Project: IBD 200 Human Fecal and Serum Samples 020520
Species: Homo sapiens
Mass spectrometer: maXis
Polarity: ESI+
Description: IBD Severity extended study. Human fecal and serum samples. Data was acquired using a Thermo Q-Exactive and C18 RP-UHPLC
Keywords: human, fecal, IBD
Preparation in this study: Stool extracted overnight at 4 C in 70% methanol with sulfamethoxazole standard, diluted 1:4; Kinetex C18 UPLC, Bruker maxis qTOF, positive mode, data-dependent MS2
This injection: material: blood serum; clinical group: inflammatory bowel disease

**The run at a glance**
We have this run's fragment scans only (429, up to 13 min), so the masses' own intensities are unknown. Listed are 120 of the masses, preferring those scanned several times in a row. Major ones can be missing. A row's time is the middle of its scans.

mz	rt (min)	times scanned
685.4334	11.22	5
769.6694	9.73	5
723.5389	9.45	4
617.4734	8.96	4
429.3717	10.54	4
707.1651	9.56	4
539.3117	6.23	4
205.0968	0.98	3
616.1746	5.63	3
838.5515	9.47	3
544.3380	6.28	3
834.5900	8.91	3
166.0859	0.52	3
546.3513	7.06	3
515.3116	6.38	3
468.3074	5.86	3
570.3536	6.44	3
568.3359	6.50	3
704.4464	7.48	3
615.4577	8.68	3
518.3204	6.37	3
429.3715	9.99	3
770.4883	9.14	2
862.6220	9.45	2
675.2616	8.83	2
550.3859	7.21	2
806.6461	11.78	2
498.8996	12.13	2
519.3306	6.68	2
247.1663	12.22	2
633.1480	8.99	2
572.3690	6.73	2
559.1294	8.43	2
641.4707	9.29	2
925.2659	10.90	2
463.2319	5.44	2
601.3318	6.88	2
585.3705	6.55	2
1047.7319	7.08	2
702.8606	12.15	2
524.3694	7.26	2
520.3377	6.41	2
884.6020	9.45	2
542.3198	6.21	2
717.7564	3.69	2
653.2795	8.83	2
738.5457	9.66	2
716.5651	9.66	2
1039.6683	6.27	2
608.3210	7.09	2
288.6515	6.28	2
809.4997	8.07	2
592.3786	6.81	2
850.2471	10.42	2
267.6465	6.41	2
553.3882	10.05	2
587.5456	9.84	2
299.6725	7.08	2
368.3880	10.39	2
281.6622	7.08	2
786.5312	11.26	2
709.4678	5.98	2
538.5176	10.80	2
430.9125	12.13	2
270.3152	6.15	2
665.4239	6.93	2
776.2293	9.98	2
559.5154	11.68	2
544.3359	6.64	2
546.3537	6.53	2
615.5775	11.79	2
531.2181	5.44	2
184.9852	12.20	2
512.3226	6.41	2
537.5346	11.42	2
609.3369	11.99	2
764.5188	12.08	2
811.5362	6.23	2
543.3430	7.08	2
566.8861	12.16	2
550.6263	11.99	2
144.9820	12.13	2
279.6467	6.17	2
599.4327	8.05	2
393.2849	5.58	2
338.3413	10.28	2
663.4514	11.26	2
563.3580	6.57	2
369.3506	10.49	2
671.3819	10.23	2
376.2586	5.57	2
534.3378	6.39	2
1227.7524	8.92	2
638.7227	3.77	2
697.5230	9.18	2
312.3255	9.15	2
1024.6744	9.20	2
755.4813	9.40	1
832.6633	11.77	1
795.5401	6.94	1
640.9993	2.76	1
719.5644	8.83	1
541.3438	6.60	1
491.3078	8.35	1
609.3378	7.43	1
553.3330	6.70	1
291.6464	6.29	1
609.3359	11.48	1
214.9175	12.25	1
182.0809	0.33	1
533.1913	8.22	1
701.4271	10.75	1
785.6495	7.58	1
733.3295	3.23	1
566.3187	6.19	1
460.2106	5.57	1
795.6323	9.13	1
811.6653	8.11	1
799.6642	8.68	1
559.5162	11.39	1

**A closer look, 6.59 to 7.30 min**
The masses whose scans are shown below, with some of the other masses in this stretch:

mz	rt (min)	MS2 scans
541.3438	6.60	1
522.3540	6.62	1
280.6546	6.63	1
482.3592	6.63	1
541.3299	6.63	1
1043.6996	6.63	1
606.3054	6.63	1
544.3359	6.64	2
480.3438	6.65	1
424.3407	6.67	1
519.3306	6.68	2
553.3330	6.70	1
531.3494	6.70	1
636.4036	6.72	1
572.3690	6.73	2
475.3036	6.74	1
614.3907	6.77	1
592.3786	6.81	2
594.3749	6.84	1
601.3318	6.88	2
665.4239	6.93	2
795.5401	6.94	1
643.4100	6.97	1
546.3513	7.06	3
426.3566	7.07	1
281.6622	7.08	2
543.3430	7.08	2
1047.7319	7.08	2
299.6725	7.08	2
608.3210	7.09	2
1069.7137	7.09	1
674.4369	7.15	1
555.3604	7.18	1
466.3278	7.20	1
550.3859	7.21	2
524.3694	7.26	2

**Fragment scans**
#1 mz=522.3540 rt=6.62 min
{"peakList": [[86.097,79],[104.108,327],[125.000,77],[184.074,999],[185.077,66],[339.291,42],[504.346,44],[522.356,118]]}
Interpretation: LPC 18:1, C26H52NO7P, [M+H]+; lysophosphatidylcholine by its class-specific fragments. The chain is known only by its carbons and double bonds.
Peaks:
- 86.097 C5H12N+
- 104.108 C5H14NO+
- 125.000 C2H6O4P+
- 184.074 C5H15NO4P+
- 339.291 C21H39O3+ (loss of C5H14NO4P)
- 504.346 C26H51NO6P+ (loss of H2O)
- 522.356 C26H53NO7P+ (precursor)

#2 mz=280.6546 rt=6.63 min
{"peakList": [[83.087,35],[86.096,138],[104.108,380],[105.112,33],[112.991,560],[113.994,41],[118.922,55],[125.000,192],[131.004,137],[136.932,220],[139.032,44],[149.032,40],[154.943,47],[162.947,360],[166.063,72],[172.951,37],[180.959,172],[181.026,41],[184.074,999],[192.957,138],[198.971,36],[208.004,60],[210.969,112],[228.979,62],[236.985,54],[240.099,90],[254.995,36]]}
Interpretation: Likely inorganic or metal-containing ion. Estimated probability 0.80.

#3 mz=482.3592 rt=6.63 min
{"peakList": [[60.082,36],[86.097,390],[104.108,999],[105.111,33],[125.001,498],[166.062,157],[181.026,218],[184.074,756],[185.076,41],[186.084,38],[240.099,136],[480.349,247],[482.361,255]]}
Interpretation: [M+H]+ of C24H52NO6P. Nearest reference: LPC O-16:0; the fit is partial.
Peaks:
- 86.097 C5H12N+
- 104.108 C5H14NO+
- 125.001 C2H6O4P+
- 166.062 C9H10O3+•
- 184.074 C5H15NO4P+
- 482.361 C24H53NO6P+ (precursor)

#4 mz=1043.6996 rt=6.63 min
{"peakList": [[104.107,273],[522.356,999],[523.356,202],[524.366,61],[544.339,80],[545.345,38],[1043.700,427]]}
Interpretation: Elutes with scan 1, and the two masses fit one molecule, C26H52NO7P, as [M+H]+ there and [2M+H]+ here. That would make the ion C52H105N2O14P2+.

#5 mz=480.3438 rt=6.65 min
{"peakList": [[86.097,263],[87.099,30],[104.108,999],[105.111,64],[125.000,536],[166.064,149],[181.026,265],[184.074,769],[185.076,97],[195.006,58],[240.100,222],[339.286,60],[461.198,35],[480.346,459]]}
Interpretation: C24H51NO6P+; most likely C24H50NO6P as [M+H]+. No structure assigned. Estimated probability 0.98.
Peaks:
- 86.097 C5H12N+
- 104.108 C5H14NO+
- 125.000 C2H6O4P+
- 166.064 C5H13NO3P+
- 181.026 C5H10O5P+
- 184.074 C5H15NO4P+
- 195.006 C5H8O6P+
- 240.100 C8H19NO5P+
- 480.346 C24H51NO6P+ (precursor)

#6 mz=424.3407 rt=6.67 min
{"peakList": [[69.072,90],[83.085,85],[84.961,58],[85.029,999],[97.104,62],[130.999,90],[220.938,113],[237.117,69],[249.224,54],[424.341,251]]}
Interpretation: Ion formula C25H46NO4+; adduct and structure open. This scan alone may not settle the call. Estimated probability 0.98.
Peaks:
- 83.085 C6H11+
- 85.029 C4H5O2+
- 424.341 C25H46NO4+ (precursor)

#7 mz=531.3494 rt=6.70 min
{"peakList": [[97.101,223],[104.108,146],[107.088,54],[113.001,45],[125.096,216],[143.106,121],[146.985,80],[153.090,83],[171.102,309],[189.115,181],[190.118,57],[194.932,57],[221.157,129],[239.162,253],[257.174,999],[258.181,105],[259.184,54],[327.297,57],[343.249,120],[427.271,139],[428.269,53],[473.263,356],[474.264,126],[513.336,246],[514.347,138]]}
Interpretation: By mass alone: 171.102 C9H15O3+, 97.101 C7H13+.

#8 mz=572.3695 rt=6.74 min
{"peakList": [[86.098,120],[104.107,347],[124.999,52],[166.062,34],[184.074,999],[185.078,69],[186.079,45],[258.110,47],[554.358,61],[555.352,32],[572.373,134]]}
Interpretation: Level 3: LPC 22:4 | C30H54NO7P | [M+H]+. Double-bond position and branching are not determined.
Peaks:
- 86.098 C5H12N+
- 104.107 C5H14NO+
- 184.074 C5H15NO4P+
- 572.373 C30H55NO7P+ (precursor)

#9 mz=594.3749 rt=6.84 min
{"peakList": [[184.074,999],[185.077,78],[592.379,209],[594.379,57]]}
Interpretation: C29H57NO9P+; most likely C29H56NO9P as [M+H]+. No structure assigned. Estimated probability 0.86.
Peaks:
- 184.074 C5H15NO4P+
- 594.379 C29H57NO9P+ (precursor)

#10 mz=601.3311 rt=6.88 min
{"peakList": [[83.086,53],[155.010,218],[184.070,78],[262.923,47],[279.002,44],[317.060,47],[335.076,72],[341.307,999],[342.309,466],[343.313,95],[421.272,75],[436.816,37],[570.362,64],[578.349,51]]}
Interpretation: Likely the lipid LPI 18:0 (C27H53O12P, [M+H]+). Estimated probability 0.76.
Peaks:
- 83.086 C6H11+
- 155.010 C3H8O5P+
- 335.076 C9H20O11P+
- 341.307 C21H41O3+
- 421.272 C21H42O6P+ (loss of C6H12O6)

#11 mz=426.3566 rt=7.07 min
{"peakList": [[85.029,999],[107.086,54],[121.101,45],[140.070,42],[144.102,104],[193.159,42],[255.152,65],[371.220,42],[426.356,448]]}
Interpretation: Ion formula C25H48NO4+; adduct and structure open. Estimated probability 1.00.
Peaks:
- 85.029 C4H5O2+
- 107.086 C8H11+
- 121.101 C9H13+
- 144.102 C7H14NO2+
- 193.159 C13H21O+
- 426.356 C25H48NO4+ (precursor)

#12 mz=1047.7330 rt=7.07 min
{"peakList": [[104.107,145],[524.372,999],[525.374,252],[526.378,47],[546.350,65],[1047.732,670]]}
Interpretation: Ion formula C52H109N2O14P2+; adduct and structure open. Some main peaks are unassigned, so the spectrum may be mixed.

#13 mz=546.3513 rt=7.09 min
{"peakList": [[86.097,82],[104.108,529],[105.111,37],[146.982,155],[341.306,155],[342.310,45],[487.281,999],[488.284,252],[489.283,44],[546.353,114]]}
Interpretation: [M+Na]+ of LPC 18:0, C26H54NO7P; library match, given at the level the spectrum supports. Branching and the place of the chain on the backbone are not determined.
Peaks:
- 86.097 C5H12N+
- 104.108 C5H14NO+
- 146.982 C2H5NaO4P+
- 341.306 C21H41O3+
- 487.281 C23H45NaO7P+ (loss of C3H9N)
- 546.353 C26H54NNaO7P+ (precursor)

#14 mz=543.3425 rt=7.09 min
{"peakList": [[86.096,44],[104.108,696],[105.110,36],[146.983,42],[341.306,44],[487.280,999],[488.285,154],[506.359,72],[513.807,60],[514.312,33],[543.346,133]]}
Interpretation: Formula candidates: C31H47N2O6+ 0.11. By mass alone: 104.108 C5H14NO+. Commonly read as 104.108 (choline), though other structures fit.

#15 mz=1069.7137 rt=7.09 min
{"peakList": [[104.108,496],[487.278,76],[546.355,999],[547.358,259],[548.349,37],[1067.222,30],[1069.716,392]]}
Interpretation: Elutes with scan 13, and together they fit one molecule, C26H54NO7P, as [M+Na]+ there and [2M+Na]+ here. The ion is then C52H108N2NaO14P2+.

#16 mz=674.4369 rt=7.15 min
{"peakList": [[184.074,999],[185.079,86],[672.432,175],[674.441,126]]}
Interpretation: Tentative composition C35H65NO9P+. Estimated probability 0.84.
Peaks:
- 184.074 C5H15NO4P+
- 674.441 C35H65NO9P+ (precursor)

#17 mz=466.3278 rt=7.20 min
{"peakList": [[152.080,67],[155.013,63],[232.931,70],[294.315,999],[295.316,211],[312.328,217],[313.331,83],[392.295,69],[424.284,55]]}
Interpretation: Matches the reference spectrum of LPE O-18:1: C23H48NO6P, ion [M+H]+.
Peaks:
- 312.328 C20H42NO+ (loss of C3H7O5P)

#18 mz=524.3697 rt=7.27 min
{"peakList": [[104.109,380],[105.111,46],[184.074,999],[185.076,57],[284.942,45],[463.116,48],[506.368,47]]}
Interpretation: [M+H]+ of LPC 18:0, C26H54NO7P (rule-based lipid annotation). Branching and the place of the chain on the backbone are not determined.
Peaks:
- 184.074 C5H15NO4P+

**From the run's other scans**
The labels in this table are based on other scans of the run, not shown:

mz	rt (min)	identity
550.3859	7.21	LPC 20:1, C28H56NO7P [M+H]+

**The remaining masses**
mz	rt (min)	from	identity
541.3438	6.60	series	probably an ethoxylated polymer, in a series with steps of C2H4O
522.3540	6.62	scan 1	LPC 18:1, C26H52NO7P [M+H]+
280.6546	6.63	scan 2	probably an inorganic or metal-containing ion
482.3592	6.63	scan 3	tentatively LPC O-16:0 or an isomer, C24H52NO6P [M+H]+
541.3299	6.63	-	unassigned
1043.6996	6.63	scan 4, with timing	probably [2M+H]+ of the molecule that gives 522.3540 (LPC 18:1)
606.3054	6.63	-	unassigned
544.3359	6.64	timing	probably [M+Na]+ of the molecule that gives 522.3540 (LPC 18:1)
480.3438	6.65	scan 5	probably C24H50NO6P [M+H]+
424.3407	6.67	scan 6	probably C25H46NO4+
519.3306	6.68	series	probably an ethoxylated polymer, in a series with steps of C2H4O
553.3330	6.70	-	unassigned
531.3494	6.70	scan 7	unassigned
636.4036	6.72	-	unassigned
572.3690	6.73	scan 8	LPC 22:4, C30H54NO7P [M+H]+
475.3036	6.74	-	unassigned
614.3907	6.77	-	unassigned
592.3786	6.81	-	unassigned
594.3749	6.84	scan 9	probably C29H56NO9P [M+H]+
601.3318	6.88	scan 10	likely LPI 18:0, C27H53O12P [M+H]+
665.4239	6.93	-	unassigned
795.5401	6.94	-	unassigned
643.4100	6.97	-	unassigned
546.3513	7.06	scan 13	putatively LPC 18:0, C26H54NO7P [M+Na]+
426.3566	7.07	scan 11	C25H48NO4+
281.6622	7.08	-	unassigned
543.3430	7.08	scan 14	unassigned
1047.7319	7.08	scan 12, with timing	probably [2M+H]+ of the molecule that gives 546.3513 (putatively LPC 18:0)
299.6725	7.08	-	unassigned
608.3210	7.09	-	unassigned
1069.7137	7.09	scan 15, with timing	probably [2M+Na]+ of the molecule that gives 546.3513 (putatively LPC 18:0)
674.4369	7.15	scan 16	tentatively C35H65NO9P+
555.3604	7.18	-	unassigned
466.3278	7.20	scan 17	putatively LPE O-18:1, C23H48NO6P [M+H]+
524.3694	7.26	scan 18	LPC 18:0, C26H54NO7P [M+H]+

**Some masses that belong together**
- At 6.62 min, 3 masses probably come from one molecule, LPC 18:1 (C26H52NO7P): 522.3540 [M+H]+, 544.3359 [M+Na]+ and 1043.6996 [2M+H]+.
- At 7.06 min, 3 masses probably come from one molecule, putatively LPC 18:0 (C26H54NO7P): 546.3513 [M+Na]+, 1047.7319 [2M+H]+ and 1069.7137 [2M+Na]+.